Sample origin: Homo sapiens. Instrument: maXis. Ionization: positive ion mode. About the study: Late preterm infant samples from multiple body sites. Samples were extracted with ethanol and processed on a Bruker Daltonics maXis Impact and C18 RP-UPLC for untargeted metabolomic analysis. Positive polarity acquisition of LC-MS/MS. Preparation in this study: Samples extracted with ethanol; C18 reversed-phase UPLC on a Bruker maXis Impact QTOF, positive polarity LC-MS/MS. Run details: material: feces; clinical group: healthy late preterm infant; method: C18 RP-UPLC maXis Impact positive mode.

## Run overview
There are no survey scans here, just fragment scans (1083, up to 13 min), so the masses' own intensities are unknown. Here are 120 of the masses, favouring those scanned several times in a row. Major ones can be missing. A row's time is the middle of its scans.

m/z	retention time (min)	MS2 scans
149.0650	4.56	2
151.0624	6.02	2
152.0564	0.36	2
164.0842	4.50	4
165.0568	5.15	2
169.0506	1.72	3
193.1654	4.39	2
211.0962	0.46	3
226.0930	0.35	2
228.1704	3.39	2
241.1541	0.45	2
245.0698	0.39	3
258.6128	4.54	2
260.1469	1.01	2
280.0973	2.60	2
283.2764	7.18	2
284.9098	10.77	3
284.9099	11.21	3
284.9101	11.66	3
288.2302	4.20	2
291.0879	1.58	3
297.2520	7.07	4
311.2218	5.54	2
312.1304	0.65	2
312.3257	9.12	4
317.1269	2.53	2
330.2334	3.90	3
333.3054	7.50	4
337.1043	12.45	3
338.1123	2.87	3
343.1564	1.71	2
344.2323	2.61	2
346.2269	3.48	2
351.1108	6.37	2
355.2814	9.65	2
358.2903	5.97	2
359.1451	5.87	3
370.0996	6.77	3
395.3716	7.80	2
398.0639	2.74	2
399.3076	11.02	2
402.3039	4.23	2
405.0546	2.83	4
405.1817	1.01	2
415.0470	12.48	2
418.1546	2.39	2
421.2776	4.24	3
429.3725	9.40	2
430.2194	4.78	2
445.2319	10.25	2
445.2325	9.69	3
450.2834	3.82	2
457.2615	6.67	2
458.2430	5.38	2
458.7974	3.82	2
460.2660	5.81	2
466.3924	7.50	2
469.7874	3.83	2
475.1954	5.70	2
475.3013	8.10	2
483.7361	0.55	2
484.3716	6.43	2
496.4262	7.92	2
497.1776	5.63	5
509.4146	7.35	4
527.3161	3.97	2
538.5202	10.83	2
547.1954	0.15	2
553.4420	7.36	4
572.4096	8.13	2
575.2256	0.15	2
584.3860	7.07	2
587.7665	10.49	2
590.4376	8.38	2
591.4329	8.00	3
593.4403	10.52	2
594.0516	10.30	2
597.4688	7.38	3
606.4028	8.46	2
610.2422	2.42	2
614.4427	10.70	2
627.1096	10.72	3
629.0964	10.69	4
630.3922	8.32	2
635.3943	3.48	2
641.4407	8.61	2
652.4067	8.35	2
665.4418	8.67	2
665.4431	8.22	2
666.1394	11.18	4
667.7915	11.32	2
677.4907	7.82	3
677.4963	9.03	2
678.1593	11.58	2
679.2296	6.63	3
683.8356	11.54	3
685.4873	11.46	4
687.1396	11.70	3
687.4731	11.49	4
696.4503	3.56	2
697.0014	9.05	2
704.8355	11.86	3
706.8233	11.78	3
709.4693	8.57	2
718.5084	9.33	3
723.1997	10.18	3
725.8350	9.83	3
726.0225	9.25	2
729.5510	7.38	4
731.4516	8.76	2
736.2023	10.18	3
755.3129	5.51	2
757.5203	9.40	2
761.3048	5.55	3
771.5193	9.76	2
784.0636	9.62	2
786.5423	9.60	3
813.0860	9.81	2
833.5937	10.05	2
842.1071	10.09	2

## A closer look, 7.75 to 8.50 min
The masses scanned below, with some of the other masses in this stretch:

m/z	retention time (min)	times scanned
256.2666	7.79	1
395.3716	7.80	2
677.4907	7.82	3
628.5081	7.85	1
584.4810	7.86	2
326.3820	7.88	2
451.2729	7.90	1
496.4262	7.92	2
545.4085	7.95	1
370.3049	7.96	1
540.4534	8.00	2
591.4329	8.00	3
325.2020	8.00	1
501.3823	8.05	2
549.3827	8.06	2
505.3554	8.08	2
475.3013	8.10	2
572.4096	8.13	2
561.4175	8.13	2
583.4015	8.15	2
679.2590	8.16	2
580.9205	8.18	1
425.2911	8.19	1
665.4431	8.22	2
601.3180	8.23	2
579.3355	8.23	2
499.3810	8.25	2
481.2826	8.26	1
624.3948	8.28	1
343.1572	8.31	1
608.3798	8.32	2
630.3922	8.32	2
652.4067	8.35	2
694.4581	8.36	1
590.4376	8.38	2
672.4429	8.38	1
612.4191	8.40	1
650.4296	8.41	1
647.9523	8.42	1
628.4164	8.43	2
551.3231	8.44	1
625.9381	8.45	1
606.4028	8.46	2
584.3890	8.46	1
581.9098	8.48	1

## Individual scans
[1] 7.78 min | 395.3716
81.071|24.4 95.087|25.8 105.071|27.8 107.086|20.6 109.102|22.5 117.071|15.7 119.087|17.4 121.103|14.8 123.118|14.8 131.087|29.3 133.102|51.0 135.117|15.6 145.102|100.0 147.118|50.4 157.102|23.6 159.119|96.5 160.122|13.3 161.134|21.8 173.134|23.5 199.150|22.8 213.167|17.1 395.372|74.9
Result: Low-mass fragments fit 135.117 C10H15+, 133.102 C10H13+, 123.118 C9H15+, 117.071 C9H9+, 109.102 C8H13+, 107.086 C8H11+.

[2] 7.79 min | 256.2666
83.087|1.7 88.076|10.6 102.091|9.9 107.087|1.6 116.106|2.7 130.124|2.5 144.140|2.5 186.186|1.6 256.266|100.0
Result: Low-mass fragments fit 130.124 C7H16NO+.

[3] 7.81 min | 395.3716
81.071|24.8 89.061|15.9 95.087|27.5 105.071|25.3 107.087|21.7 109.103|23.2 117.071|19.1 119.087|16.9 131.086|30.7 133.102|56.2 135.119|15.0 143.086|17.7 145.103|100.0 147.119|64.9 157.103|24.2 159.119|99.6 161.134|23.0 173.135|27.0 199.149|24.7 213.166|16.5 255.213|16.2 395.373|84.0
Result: Low-mass fragments fit 143.086 C11H11+, 133.102 C10H13+, 131.086 C10H11+, 117.071 C9H9+, 105.071 C8H9+, 89.061 C4H9O2+.

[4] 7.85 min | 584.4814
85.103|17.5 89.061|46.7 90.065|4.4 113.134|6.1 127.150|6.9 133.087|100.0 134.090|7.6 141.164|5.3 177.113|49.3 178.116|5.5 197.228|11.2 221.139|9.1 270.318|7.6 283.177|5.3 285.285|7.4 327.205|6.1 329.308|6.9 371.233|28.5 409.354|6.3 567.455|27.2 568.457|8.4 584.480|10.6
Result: Mass differences fit NH3 to 567.455. Low-mass fragments fit 141.164 C10H21+, 89.061 C4H9O2+.

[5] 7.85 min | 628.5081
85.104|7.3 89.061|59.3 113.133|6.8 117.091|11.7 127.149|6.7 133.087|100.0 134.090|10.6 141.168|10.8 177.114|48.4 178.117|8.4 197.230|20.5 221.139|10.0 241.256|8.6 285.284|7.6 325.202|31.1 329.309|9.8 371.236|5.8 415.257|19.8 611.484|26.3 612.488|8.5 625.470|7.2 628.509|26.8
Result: Mass differences fit NH3 to 611.484. Low-mass fragments fit 127.149 C9H19+, 113.133 C8H17+, 89.061 C4H9O2+.

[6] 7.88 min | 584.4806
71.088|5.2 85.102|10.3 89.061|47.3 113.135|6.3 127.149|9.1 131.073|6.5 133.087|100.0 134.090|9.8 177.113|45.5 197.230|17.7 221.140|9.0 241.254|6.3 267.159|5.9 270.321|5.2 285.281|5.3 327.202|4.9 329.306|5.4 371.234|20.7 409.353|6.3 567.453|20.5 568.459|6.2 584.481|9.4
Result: Mass differences fit NH3 to 567.453. Low-mass fragments fit 127.149 C9H19+, 89.061 C4H9O2+, 85.102 C6H13+.

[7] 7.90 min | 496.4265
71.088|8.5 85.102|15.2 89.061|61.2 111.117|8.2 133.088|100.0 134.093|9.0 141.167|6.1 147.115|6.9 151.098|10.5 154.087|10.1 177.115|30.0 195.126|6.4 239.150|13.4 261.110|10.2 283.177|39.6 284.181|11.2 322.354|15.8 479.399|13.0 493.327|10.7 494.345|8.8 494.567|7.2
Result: Mass differences fit NH3 to 479.399. Low-mass fragments fit 154.087 C8H12NO2+, 111.117 C8H15+, 85.102 C6H13+.

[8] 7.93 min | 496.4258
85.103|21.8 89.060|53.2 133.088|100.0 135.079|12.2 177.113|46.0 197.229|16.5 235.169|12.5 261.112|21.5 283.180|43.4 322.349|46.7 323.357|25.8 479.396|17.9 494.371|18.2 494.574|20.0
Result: Mass differences fit NH3 to 479.396. Low-mass fragments fit 89.060 C4H9O2+.

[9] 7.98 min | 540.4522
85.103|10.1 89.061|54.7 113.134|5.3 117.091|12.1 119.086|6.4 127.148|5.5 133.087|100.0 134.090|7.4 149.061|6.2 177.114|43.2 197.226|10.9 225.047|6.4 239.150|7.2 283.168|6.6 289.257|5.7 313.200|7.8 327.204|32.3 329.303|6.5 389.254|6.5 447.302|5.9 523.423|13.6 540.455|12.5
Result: Tentative composition C29H58N5O4+. The call may need more than this one scan.
Annotated peaks: 523.423 C29H55N4O4+ (NH3 lost) | 329.303 C20H41O3+ | 327.204 C15H27N4O4+ | 283.168 C19H23O2+ | 239.150 C11H19N4O2+ | 197.226 C14H29+ | 127.148 C9H19+ | 119.086 C9H11+ | 117.091 C6H13O2+

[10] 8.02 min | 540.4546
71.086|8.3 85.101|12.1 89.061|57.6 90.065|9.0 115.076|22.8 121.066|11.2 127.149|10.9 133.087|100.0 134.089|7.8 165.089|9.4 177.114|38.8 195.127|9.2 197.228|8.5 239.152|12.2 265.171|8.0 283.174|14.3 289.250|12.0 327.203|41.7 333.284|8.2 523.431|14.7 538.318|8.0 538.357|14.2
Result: Low-mass fragments fit 115.076 C6H11O2+, 89.061 C4H9O2+, 85.101 C6H13+, 71.086 C5H11+.

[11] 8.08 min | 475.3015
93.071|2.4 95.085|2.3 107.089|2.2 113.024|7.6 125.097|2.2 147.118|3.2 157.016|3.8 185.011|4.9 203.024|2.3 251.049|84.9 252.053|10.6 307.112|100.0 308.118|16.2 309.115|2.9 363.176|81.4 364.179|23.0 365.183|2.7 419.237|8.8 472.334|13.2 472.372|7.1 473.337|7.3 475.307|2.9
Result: Ion C28H44O4P+, likely [M+H]+ of C28H43O4P; structure open.

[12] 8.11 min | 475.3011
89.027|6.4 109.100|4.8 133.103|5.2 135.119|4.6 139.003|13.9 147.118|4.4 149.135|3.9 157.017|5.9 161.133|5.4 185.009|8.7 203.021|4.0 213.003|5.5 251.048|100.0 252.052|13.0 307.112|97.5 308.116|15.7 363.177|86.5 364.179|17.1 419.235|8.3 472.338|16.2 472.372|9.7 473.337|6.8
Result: Composition C28H44O4P+; not identified further. A better scan would help confirm this.

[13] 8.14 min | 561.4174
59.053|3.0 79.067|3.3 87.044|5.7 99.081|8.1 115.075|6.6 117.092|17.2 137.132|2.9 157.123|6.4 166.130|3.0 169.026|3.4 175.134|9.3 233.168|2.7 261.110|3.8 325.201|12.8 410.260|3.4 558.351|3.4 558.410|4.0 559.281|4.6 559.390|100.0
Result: Low-mass fragments fit 157.123 C9H17O2+, 99.081 C6H11O+, 87.044 C4H7O2+.

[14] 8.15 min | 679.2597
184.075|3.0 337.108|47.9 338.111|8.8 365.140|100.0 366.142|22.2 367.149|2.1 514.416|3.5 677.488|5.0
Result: Candidate ion formulas, none certain: C33H43O15+ 0.51. The first would be C33H42O15 as [M+H]+. If C33H43O15+: assigned ions: 365.140 C22H21O5+, 337.108 C20H17O5+.

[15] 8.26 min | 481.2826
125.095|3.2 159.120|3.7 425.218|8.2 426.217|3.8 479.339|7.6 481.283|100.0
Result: Tentative composition C32H37N2O2+. A better scan would help confirm this.

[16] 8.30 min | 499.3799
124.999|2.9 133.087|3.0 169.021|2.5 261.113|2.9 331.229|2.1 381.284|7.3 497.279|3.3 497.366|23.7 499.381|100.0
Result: Tentative composition C32H51O4+. A better scan would help confirm this.

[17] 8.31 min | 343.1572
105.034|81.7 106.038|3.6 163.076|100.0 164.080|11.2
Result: [M+H]+ of C20H22O5; best candidate, uncertain: Di(propylene glycol) dibenzoate, CC(COCC(C)OC(=O)c1ccccc1)OC(=O)c1ccccc1.
Candidates for C20H22O5 [M+H]+, with the chance of each: Di(propylene glycol) dibenzoate, CC(COCC(C)OC(=O)c1ccccc1)OC(=O)c1ccccc1 (61%) | 2-(2-benzoyloxypropoxy)propyl benzoate, CC(COC(=O)c1ccccc1)OCC(C)OC(=O)c1ccccc1 (11%) | 3-(3-benzoyloxypropoxy)propyl benzoate, O=C(OCCCOCCCOC(=O)c1ccccc1)c1ccccc1 (10%) | 2-(1-benzoyloxypropan-2-yloxy)propyl benzoate, CC(COC(=O)c1ccccc1)OC(C)COC(=O)c1ccccc1 (9%) | not listed (9%)
Annotated peaks: 163.076 C10H11O2+ | 105.034 C7H5O+

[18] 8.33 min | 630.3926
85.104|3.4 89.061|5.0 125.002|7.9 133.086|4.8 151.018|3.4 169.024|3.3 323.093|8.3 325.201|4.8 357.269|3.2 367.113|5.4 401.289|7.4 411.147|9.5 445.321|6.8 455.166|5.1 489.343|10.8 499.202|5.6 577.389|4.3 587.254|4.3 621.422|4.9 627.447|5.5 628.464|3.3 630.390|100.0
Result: Low-mass fragments fit 89.061 C4H9O2+.

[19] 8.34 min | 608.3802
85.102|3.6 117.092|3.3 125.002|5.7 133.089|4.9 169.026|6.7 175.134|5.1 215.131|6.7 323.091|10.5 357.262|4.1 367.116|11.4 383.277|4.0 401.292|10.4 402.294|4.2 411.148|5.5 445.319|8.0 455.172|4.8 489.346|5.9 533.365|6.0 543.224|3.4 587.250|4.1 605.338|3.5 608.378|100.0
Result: Low-mass fragments fit 117.092 C6H13O2+, 85.102 C6H13+.

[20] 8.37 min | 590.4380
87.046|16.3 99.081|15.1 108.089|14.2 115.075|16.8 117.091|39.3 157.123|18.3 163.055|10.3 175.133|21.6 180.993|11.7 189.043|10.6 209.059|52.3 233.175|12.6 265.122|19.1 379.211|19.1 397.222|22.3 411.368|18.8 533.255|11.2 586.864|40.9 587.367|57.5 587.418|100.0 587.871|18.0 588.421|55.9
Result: Low-mass fragments fit 157.123 C9H17O2+, 99.081 C6H11O+.

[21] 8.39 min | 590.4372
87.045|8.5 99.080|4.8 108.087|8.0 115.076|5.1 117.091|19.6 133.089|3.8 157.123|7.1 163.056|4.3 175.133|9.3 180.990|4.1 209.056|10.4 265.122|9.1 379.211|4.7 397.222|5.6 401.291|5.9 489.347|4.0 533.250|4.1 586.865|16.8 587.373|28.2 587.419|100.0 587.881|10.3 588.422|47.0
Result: Low-mass fragments fit 157.123 C9H17O2+, 115.076 C6H11O2+, 87.045 C4H7O2+.

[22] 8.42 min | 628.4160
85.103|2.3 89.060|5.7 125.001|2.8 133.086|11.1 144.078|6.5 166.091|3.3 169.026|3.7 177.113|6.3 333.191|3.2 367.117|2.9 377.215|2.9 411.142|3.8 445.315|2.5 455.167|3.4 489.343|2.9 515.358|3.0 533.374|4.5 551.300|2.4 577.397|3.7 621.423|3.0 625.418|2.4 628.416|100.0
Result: Low-mass fragments fit 133.086 C6H13O3+, 89.060 C4H9O2+.

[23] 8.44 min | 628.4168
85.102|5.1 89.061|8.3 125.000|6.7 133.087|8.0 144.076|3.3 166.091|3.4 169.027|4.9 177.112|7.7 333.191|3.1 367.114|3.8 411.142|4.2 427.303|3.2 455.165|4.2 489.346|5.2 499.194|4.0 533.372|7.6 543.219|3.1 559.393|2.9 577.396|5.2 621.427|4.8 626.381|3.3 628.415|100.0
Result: Low-mass fragments fit 89.061 C4H9O2+, 85.102 C6H13+.

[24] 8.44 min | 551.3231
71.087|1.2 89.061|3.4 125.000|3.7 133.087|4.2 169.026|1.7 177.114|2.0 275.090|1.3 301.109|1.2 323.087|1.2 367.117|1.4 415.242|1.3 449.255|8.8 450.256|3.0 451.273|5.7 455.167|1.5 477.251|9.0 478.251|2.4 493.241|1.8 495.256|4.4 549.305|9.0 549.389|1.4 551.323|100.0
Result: Tentative composition C33H44FN2O4+. A better scan would help confirm this.
Candidates for C33H43FN2O4 [M+H]+, with the chance of each: Cc1nc2c(cc(C3CCC(C)(C)CC3)n2C)c(-c2cc(F)c3c(c2C)CCCO3)c1C(OC(C)(C)C)C(=O)O (23%) | not listed (77%)
Annotated peaks: 551.323 C33H44FN2O4+ precursor | 477.251 C29H34FN2O3+ (C4H10O lost)

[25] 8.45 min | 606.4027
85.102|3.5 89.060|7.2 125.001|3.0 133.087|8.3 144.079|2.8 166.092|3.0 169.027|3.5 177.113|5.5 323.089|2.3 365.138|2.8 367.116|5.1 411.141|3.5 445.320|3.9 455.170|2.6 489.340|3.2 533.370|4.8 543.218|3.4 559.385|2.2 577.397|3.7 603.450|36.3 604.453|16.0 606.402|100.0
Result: Low-mass fragments fit 89.060 C4H9O2+, 85.102 C6H13+.

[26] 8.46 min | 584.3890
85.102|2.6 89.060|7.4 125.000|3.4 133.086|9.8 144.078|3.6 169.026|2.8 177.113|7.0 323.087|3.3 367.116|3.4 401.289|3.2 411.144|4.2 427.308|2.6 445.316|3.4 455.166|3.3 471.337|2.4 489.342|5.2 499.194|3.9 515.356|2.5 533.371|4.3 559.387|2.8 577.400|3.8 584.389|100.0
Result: Low-mass fragments fit 133.086 C6H13O3+, 89.060 C4H9O2+, 85.102 C6H13+.

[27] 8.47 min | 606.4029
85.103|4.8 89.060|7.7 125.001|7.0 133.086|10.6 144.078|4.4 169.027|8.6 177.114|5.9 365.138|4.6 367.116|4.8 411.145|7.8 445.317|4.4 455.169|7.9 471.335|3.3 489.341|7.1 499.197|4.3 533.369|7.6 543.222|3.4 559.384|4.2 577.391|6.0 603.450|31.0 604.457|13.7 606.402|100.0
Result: Low-mass fragments fit 89.060 C4H9O2+.

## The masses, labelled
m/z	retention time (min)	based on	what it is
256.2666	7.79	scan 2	unknown
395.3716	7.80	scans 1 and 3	unknown
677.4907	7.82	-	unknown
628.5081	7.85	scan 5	unknown
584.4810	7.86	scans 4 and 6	unknown
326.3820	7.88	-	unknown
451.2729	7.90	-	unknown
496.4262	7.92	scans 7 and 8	unknown
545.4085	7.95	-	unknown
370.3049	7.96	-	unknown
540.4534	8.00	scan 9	tentatively C29H58N5O4+
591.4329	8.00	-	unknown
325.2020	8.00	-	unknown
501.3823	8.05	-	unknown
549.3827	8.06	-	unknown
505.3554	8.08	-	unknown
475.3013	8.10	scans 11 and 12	probably C28H43O4P [M+H]+
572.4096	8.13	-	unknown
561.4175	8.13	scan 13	unknown
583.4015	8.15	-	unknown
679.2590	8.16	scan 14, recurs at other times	unknown (perhaps background, or a peak's tail)
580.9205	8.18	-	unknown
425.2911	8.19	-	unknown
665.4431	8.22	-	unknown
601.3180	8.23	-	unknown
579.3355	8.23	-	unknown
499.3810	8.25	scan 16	tentatively C32H51O4+
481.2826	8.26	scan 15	tentatively C32H37N2O2+
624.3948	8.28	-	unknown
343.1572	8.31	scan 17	tentatively Di(propylene glycol) dibenzoate, C20H22O5 [M+H]+, usually a lab contaminant
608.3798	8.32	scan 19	unknown
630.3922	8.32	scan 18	unknown
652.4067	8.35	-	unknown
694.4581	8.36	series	likely a PEG-type polymer or detergent, one of a series 44.026 Da apart in neutral mass
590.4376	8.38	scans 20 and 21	unknown
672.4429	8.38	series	likely a PEG-type polymer or detergent, one of a series 44.026 Da apart in neutral mass
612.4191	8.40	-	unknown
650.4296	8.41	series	likely a PEG-type polymer or detergent, one of a series 44.026 Da apart in neutral mass
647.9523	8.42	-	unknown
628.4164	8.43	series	likely a PEG-type polymer or detergent, one of a series 44.026 Da apart in neutral mass
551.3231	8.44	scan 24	tentatively C33H44FN2O4+
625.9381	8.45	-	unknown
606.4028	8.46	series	likely a PEG-type polymer or detergent, one of a series 44.026 Da apart in neutral mass
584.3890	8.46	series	likely a PEG-type polymer or detergent, one of a series 44.026 Da apart in neutral mass
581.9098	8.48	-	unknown